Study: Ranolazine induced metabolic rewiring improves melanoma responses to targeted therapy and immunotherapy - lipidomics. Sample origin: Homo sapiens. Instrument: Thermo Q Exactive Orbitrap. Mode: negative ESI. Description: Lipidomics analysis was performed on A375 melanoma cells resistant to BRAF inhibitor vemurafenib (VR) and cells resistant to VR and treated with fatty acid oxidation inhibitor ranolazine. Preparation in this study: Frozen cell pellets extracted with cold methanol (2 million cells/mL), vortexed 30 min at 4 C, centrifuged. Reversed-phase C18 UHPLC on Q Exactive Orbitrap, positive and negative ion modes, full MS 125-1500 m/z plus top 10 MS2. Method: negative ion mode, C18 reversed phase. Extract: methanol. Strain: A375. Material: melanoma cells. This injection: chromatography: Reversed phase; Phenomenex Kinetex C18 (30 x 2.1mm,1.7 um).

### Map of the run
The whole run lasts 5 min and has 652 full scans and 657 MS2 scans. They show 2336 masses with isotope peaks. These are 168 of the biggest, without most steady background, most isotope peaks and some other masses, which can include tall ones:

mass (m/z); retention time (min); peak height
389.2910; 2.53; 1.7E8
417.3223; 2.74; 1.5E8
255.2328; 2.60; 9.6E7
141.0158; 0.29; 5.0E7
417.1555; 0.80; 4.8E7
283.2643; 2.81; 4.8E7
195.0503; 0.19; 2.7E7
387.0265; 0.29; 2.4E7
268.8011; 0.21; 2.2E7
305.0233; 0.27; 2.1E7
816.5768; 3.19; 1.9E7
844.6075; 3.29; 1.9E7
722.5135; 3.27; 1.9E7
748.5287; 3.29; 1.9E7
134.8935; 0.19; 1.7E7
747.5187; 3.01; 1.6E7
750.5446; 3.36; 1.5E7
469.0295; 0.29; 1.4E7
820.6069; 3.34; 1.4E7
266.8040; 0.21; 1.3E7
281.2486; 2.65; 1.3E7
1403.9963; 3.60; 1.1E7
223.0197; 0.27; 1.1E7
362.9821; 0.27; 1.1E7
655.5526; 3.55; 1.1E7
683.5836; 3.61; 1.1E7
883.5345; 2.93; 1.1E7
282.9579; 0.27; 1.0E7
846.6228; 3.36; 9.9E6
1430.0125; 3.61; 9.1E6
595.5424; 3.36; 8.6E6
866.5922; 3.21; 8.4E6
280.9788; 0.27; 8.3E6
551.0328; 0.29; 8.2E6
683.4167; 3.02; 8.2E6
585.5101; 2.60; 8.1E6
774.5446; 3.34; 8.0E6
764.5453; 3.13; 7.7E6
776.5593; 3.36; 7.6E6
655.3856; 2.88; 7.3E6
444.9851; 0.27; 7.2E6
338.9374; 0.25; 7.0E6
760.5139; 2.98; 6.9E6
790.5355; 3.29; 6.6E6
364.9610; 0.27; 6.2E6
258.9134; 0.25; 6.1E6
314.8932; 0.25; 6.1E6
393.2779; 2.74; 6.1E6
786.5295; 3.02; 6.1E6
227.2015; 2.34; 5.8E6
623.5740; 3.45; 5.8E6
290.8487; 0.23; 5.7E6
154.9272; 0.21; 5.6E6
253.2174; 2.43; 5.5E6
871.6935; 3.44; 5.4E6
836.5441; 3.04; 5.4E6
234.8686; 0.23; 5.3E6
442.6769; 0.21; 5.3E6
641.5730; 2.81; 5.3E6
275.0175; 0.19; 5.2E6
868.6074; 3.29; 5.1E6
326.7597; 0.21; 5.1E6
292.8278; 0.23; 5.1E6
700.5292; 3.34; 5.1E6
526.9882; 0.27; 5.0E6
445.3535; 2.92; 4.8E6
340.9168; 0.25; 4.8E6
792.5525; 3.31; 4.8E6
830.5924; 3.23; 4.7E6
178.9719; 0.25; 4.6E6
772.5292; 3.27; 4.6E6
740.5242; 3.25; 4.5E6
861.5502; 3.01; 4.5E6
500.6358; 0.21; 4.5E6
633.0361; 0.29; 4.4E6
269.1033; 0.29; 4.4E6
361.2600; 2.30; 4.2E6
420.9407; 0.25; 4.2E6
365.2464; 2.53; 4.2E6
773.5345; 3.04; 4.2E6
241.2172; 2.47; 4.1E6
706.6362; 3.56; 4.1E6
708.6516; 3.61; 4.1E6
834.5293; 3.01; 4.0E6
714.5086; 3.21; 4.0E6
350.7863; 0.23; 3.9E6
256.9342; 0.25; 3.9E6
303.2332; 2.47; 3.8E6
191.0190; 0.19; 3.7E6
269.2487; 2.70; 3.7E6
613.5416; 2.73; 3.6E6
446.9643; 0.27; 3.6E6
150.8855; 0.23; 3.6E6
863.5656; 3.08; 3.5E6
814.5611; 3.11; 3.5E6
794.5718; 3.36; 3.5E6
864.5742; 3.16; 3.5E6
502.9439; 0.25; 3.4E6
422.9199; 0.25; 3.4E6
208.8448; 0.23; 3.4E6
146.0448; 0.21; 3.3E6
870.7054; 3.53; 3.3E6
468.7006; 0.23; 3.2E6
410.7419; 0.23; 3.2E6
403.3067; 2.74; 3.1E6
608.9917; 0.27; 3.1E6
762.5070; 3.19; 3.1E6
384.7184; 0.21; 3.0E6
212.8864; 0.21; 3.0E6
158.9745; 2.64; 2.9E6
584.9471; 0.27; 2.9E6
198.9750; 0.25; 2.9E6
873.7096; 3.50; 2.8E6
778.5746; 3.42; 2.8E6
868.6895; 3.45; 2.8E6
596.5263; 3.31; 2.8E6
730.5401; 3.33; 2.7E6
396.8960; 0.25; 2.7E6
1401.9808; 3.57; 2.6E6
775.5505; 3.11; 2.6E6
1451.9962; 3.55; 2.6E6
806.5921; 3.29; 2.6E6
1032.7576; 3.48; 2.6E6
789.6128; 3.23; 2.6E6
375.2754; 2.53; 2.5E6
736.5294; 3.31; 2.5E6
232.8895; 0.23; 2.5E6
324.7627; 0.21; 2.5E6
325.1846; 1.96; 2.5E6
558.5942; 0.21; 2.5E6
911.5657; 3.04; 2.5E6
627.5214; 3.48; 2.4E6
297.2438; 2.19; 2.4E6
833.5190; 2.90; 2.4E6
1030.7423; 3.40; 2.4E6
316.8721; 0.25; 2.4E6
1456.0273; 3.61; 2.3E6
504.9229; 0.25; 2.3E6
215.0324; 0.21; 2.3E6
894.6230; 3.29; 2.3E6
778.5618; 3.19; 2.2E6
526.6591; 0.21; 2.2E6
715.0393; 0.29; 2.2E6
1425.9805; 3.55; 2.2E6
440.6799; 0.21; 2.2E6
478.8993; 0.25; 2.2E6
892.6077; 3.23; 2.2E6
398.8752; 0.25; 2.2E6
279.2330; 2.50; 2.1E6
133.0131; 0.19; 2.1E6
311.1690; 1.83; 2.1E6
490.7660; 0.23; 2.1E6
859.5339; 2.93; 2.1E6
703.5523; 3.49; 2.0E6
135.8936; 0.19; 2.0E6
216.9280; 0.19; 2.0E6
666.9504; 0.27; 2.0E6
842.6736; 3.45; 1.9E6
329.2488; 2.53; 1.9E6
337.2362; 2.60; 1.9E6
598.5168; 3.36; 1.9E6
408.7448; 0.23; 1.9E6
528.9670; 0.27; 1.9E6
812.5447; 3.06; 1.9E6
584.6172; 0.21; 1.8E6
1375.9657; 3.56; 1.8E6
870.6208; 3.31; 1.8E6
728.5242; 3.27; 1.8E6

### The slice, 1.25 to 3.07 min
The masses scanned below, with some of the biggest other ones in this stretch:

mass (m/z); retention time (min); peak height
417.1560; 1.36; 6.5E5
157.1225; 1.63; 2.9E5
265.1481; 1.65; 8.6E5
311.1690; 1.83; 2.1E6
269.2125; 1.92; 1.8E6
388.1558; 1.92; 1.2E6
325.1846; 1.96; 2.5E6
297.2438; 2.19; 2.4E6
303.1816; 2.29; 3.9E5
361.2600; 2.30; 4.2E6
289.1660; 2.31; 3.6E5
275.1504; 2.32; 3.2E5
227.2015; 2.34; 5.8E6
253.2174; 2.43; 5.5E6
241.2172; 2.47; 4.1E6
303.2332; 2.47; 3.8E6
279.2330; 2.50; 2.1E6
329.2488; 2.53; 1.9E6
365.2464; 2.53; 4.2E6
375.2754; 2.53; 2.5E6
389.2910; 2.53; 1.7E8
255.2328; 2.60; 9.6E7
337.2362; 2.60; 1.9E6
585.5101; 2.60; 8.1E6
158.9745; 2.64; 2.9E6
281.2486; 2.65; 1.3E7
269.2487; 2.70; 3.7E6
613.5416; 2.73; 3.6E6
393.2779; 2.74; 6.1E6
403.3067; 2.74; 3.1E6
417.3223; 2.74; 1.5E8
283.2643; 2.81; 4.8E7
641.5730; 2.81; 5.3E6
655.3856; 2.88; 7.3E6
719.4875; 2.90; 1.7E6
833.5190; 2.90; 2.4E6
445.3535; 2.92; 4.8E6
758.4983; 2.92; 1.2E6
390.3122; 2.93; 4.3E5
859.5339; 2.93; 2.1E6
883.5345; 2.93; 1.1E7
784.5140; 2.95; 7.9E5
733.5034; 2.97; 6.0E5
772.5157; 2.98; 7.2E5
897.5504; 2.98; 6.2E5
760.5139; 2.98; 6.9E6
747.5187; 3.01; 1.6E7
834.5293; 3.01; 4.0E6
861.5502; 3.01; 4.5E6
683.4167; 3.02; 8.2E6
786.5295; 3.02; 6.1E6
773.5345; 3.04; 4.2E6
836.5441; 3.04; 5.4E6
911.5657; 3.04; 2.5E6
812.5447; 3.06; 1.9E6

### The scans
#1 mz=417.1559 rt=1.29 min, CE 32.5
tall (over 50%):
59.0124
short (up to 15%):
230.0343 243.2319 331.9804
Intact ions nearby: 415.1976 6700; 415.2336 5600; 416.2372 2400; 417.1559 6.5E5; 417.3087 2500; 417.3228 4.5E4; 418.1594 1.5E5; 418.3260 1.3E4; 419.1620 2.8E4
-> C22H25O8-; most likely C22H26O8 as [M-H]-. No structure assigned.

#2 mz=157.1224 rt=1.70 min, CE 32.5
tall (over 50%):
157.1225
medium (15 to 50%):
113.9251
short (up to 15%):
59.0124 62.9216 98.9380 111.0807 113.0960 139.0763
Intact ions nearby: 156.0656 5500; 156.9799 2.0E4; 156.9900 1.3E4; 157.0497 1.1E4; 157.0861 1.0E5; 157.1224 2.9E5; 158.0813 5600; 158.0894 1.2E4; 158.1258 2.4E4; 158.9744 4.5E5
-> Neutral losses: C2H6O to 111.0807. No confident formula. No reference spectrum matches.

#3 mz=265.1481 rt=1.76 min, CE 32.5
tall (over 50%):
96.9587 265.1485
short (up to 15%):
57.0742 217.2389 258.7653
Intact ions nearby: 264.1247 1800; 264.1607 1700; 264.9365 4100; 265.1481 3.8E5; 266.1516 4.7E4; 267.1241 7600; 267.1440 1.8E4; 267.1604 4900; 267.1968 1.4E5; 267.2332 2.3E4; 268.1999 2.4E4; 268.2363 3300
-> Ion formula probably C12H25O4S-.

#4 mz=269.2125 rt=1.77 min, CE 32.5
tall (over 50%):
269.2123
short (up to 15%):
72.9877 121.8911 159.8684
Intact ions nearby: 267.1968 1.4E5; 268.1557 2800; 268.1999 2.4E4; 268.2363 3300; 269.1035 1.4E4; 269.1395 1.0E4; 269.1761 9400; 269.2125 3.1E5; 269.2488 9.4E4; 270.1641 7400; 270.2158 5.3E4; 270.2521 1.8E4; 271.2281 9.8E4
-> Ion formula probably C16H29O3-.

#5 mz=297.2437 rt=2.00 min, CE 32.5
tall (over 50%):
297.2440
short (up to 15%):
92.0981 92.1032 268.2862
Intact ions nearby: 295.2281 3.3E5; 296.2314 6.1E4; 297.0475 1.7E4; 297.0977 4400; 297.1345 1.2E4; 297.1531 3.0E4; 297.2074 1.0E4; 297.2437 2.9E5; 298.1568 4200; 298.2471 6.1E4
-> Ion formula probably C18H33O3-.

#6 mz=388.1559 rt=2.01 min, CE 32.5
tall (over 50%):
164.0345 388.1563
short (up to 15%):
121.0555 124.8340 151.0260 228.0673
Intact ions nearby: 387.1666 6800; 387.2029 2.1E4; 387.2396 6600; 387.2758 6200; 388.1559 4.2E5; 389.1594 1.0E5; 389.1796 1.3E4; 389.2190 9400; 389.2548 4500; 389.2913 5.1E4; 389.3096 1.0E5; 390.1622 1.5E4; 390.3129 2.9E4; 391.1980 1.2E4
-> Ion formula probably C24H22NO4-. A better scan would help confirm this. Confidence 0.88.
Peaks:
  164.0345 C8H6NO3-
  228.0673 C13H10NO3-
  388.1563 C24H22NO4- precursor

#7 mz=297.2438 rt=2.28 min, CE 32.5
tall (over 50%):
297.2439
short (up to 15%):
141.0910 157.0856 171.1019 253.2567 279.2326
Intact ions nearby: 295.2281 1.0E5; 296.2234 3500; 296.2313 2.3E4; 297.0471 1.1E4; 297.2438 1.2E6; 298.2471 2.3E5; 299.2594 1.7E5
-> C18H33O3-; most likely C18H34O3 as [M-H]-. No structure assigned. Confidence 0.92. Likely class: Fatty Acyls.
Chance of each structure for C18H34O3 [M-H]-:
  12-Oxooctadecanoic acid, CCCCCCC(=O)CCCCCCCCCCC(=O)O: 5%
  FA 18:1+1O, CCCCCCCCC1OC1CCCCCCCC(=O)O: 5%
  10-Oxooctadecanoic acid, CCCCCCCCC(=O)CCCCCCCCC(=O)O: 4%
  something else: 86%
Peaks:
  141.0910 C8H13O2-
  171.1019 C9H15O3-
  279.2326 C18H31O2- (H2O lost)
  297.2439 C18H33O3- precursor

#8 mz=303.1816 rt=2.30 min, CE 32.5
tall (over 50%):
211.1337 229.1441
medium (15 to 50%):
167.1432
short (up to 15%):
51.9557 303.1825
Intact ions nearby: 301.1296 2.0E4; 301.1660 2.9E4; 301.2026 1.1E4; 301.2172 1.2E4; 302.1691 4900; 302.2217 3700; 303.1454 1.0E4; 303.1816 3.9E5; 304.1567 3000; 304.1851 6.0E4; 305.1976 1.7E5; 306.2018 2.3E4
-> The ion is C15H27O6-. Confidence 1.00.
Peaks:
  167.1432 C11H19O-
  211.1337 C12H19O3- (C3H8O3 lost)
  229.1441 C12H21O4- (C3H6O2 lost)
  303.1825 C15H27O6- precursor

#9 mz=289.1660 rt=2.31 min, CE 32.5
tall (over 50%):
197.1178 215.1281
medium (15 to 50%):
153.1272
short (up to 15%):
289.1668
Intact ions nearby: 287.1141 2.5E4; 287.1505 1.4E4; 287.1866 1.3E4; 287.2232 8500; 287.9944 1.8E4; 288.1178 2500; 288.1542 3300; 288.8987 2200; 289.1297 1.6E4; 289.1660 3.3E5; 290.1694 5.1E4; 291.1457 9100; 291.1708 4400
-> The ion is C14H25O6-. Confidence 1.00.
Peaks:
  197.1178 C11H17O3- (C3H8O3 lost)
  215.1281 C11H19O4- (C3H6O2 lost)
  289.1668 C14H25O6- precursor

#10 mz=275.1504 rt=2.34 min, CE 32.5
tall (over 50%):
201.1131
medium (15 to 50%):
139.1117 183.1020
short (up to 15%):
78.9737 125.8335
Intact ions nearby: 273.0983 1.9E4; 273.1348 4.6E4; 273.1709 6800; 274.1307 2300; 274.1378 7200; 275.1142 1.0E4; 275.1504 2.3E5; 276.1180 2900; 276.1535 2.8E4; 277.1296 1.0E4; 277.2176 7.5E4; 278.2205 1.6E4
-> The ion is C13H23O6-. Confidence 1.00.
Peaks:
  183.1020 C10H15O3- (C3H8O3 lost)
  201.1131 C10H17O4- (C3H6O2 lost)

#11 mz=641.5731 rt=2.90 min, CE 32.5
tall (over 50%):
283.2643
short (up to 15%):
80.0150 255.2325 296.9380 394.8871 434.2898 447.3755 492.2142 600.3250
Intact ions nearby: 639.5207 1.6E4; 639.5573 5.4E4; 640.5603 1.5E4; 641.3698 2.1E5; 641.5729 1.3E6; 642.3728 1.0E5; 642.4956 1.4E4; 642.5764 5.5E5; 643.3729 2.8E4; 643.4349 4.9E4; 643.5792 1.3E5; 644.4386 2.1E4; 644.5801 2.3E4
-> The ion is C39H77O6-. Confidence 0.94.
Peaks:
  283.2643 C18H35O2-

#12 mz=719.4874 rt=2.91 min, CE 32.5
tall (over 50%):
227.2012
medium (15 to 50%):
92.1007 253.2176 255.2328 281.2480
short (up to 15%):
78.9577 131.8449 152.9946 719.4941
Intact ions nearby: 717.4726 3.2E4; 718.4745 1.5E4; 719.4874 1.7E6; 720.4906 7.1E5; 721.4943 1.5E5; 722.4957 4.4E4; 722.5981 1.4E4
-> PG 32:1, C38H73O10P, [M-H]-; phosphatidylglycerol (or its isomer BMP) by its class-specific fragments.
Peaks:
  227.2012 C14H27O2-
  253.2176 C16H29O2-
  255.2328 C16H31O2-
  281.2480 C18H33O2-
  719.4941 C38H72O10P- precursor

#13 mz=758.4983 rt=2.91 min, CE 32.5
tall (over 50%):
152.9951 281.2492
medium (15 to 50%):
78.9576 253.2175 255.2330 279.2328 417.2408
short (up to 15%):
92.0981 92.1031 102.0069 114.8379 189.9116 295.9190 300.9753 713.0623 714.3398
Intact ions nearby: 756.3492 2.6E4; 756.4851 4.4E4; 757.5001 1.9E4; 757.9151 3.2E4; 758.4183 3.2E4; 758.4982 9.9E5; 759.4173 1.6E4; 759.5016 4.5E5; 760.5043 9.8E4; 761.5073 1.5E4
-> C40H73NO10P-; most likely C40H74NO10P as [M-H]-. No structure assigned. Confidence 0.96. Likely class: Glycerophospholipids.
Peaks:
  152.9951 C3H6O5P-
  253.2175 C16H29O2-
  255.2330 C16H31O2-
  279.2328 C18H31O2-
  281.2492 C18H33O2-
  300.9753 C10H6O9P-
  417.2408 C21H38O6P-

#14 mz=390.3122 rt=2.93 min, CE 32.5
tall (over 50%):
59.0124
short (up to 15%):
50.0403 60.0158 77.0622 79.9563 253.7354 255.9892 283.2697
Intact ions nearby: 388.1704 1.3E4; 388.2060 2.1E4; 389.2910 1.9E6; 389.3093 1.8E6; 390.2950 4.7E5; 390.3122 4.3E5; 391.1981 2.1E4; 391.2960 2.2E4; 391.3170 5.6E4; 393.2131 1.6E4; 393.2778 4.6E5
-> Tentative formulas, best first: C23H40N3O2- 0.15. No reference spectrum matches. The spectrum may be mixed.

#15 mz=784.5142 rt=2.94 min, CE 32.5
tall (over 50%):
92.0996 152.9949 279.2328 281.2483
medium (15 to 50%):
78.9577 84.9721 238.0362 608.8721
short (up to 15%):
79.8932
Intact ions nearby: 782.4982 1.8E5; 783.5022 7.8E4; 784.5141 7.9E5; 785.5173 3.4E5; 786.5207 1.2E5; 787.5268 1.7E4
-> C42H75NO10P-; most likely C42H76NO10P as [M-H]-. No structure assigned. Confidence 0.95. Likely class: Glycerophospholipids.
Peaks:
  152.9949 C3H6O5P-
  238.0362 C10H8NO6-
  279.2328 C18H31O2-
  281.2483 C18H33O2-

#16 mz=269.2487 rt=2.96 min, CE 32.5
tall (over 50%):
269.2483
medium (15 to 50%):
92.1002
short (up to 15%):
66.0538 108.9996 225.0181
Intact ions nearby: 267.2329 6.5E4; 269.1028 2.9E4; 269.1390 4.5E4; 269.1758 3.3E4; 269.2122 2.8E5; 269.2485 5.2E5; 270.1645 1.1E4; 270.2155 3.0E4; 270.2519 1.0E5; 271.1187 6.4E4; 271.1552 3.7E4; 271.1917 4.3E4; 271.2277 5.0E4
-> Ion formula probably C17H33O2-.

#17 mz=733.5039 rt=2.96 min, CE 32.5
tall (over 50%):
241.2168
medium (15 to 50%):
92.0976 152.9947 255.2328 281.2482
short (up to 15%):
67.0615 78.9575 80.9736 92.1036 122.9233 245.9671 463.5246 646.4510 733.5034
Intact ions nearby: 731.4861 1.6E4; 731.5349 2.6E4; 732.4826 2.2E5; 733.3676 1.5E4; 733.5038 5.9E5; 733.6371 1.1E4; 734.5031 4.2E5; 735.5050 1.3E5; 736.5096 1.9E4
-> The fragments point to phosphatidylglycerol (or its isomer BMP): PG 15:0_18:1, C39H75O10P, [M-H]-.
Peaks:
  80.9736 H2O3P-
  152.9947 C3H6O5P-
  241.2168 C15H29O2-
  255.2328 C16H31O2-
  281.2482 C18H33O2-
  463.5246 C33H67-
  733.5034 C39H74O10P- precursor

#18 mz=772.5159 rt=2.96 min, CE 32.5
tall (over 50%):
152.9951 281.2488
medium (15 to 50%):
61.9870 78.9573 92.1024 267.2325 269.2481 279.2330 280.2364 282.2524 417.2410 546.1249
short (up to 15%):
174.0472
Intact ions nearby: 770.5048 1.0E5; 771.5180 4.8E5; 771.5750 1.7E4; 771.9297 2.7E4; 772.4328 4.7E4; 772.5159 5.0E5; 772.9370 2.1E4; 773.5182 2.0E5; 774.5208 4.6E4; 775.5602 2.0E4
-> The ion is C41H75NO10P-. Confidence 0.90.
Peaks:
  152.9951 C3H6O5P-
  267.2325 C17H31O2-
  269.2481 C17H33O2-
  279.2330 C18H31O2-
  281.2488 C18H33O2-
  417.2410 C21H38O6P-

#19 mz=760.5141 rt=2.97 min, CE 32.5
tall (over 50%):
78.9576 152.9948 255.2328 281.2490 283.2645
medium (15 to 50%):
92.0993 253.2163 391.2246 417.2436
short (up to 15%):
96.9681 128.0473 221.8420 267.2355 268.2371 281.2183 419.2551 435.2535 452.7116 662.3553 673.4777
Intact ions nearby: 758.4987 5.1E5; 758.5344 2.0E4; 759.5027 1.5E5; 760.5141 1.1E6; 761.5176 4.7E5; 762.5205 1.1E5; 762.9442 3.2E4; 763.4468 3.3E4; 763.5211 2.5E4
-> [M-H]- of PS 16:0_18:1, C40H76NO10P (rule-based lipid annotation). Chain lengths come from the fragments; sn-positions and double-bond positions are open.
Peaks:
  152.9948 C3H6O5P-
  253.2163 C16H29O2-
  255.2328 C16H31O2-
  281.2490 C18H33O2-
  283.2645 C18H35O2-
  391.2246 C19H36O6P-
  417.2436 C28H33O3-
  419.2551 C21H40O6P-

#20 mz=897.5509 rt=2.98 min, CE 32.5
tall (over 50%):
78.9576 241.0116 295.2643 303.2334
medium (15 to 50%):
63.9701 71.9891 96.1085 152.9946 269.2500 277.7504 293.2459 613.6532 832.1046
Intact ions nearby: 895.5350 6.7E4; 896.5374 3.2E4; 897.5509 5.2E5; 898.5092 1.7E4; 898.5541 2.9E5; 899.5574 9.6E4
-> The fragments point to phosphatidylinositol: PI 19:1_20:4, C48H83O13P, [M-H]-. Double-bond positions are not determined.
Peaks:
  241.0116 C6H10O8P-
  295.2643 C19H35O2-
  303.2334 C20H31O2-

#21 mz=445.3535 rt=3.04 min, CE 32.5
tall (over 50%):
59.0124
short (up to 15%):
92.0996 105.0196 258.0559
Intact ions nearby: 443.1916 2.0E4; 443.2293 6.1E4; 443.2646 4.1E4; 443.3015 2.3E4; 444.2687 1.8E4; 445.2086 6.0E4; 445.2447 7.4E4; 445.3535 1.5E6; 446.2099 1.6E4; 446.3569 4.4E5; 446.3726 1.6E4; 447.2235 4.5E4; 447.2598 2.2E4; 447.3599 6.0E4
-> Ion formula probably C25H49O6-.

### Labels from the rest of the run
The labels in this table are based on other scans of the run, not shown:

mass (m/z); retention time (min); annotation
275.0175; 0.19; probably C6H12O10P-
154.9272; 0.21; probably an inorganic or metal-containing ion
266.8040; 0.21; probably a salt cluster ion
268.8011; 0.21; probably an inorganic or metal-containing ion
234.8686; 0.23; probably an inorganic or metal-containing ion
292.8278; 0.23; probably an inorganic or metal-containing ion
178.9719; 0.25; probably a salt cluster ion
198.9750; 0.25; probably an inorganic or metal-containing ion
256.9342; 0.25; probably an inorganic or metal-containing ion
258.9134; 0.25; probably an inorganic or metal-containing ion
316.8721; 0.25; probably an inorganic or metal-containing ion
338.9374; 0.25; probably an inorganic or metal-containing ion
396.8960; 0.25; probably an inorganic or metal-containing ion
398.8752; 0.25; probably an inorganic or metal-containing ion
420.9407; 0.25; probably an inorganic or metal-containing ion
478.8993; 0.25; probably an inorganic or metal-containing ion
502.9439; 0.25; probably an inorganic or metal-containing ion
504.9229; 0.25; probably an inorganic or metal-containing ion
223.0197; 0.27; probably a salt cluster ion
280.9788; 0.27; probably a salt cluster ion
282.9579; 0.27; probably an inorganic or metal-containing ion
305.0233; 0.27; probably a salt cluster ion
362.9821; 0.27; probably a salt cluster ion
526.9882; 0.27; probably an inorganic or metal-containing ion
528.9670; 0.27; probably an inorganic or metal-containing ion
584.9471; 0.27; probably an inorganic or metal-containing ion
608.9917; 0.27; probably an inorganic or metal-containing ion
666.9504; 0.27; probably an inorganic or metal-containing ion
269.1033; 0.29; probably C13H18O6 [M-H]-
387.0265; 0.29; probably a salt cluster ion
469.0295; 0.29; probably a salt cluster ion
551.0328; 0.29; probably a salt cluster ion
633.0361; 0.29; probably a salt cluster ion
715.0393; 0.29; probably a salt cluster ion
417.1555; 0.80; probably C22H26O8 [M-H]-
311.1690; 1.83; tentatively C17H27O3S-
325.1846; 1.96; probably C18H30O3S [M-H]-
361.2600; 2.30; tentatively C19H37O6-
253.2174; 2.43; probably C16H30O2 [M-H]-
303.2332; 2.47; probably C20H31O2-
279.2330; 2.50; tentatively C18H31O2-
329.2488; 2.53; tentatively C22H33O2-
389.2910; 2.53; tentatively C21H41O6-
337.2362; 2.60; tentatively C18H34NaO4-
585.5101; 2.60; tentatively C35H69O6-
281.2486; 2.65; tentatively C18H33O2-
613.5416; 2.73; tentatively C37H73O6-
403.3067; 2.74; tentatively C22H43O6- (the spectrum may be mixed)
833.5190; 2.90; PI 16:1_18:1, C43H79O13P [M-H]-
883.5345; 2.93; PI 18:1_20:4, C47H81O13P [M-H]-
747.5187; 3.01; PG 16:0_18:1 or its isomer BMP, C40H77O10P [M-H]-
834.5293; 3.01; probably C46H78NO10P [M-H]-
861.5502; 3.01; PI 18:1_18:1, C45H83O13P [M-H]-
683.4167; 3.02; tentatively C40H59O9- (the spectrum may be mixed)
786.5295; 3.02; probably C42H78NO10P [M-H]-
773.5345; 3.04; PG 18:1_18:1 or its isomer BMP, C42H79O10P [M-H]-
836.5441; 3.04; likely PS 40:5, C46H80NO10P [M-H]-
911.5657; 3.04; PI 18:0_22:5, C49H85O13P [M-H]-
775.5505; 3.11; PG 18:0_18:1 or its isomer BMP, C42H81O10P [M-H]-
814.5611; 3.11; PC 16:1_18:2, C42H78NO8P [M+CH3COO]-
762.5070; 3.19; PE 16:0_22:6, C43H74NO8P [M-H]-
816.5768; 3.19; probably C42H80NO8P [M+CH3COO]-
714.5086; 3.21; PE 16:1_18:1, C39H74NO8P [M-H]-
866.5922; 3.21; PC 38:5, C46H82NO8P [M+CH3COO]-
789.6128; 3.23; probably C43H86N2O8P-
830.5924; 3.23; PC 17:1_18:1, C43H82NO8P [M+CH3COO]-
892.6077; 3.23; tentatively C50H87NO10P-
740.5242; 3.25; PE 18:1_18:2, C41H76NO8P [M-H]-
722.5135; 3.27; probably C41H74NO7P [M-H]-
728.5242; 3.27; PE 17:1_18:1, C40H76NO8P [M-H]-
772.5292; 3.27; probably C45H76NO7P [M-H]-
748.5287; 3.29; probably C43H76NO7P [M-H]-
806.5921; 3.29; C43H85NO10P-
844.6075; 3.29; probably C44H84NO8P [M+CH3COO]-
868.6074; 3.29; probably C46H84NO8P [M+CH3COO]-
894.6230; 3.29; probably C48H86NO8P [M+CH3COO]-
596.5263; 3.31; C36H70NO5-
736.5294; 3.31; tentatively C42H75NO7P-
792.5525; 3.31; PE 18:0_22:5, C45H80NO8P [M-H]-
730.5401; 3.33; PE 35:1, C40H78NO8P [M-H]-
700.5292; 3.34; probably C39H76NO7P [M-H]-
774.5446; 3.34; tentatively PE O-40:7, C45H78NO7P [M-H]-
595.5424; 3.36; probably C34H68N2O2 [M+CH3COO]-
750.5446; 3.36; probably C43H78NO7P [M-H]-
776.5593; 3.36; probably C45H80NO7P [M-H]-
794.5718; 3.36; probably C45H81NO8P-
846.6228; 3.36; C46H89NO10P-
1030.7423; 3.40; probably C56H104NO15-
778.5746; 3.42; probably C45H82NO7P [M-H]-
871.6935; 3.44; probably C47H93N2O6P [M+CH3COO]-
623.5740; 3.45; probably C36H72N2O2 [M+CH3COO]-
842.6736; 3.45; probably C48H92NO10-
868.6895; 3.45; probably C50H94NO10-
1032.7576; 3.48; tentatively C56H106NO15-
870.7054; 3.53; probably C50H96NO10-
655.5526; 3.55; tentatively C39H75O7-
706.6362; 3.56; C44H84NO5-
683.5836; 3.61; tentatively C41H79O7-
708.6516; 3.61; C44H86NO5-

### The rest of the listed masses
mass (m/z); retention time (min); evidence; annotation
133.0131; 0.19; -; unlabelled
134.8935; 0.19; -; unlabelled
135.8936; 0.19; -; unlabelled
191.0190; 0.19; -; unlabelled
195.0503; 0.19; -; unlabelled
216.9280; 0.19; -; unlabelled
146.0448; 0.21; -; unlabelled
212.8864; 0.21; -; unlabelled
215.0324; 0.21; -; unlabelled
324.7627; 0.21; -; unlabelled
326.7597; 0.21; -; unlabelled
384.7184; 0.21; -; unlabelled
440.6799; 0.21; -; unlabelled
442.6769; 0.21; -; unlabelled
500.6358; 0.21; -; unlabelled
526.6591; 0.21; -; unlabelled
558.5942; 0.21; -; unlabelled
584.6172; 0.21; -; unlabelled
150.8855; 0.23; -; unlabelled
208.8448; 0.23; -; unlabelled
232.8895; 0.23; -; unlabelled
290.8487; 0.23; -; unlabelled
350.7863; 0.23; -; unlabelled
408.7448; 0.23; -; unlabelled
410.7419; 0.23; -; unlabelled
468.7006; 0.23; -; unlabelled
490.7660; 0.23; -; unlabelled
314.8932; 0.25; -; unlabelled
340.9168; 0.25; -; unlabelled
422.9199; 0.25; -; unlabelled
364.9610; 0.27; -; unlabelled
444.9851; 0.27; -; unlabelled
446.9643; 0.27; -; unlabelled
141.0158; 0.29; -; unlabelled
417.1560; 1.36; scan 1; probably C22H26O8 [M-H]-
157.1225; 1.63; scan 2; unlabelled
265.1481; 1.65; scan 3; tentatively C12H25O4S-
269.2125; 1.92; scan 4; tentatively C16H29O3-
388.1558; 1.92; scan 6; tentatively C24H22NO4-
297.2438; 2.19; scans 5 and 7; probably C18H34O3 [M-H]-
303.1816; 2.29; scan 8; C15H27O6-
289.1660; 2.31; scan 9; C14H25O6-
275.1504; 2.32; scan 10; C13H23O6-
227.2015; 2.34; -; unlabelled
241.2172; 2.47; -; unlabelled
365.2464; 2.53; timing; probably [M+Cl]- of the molecule that gives 389.2910 (tentatively C19H38O4)
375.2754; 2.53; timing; probably [M+HCOO]- of the molecule that gives 389.2910 (tentatively C19H38O4)
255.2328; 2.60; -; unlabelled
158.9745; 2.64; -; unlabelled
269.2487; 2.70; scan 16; tentatively C17H33O2-
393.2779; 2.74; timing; probably [M+Cl]- of the molecule that gives 403.3067 (tentatively C21H42O4)
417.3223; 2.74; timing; probably [M+CH3COO]- of the molecule that gives 403.3067 (tentatively C21H42O4)
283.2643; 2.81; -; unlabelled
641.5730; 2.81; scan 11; C39H77O6-
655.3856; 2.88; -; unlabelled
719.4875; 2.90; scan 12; PG 32:1 or its isomer BMP, C38H73O10P [M-H]-
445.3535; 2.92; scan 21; tentatively C25H49O6-
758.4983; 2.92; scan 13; probably C40H74NO10P [M-H]-
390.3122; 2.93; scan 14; unlabelled
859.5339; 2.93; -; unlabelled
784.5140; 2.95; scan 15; probably C42H76NO10P [M-H]-
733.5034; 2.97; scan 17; PG 15:0_18:1 or its isomer BMP, C39H75O10P [M-H]-
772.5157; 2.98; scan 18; C41H75NO10P-
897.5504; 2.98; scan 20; PI 19:1_20:4, C48H83O13P [M-H]-
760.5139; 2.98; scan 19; PS 16:0_18:1, C40H76NO10P [M-H]-
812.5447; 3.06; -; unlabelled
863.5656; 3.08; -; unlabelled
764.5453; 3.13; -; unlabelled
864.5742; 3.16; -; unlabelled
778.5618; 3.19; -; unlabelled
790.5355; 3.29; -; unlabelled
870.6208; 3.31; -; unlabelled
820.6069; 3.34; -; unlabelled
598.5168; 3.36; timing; probably [M+NO3]- of the molecule that gives 595.5424 (C34H68N2O2)
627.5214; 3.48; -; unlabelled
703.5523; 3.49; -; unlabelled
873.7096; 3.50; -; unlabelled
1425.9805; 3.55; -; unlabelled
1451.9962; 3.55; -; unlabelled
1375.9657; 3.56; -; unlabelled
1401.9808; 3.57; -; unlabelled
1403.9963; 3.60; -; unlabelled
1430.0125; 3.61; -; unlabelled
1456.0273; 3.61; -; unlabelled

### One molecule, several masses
- At 2.53 min, 3 masses probably come from one molecule, C19H38O4: 389.2910 [M+CH3COO]-, 375.2754 [M+HCOO]- and 365.2464 [M+Cl]-.
- At 2.74 min, 3 masses probably come from one molecule, C21H42O4: 403.3067 [M+HCOO]-, 417.3223 [M+CH3COO]- and 393.2779 [M+Cl]-.
- At 3.36 min, 2 masses probably come from one molecule, C34H68N2O2: 595.5424 [M+CH3COO]- and 598.5168 [M+NO3]-.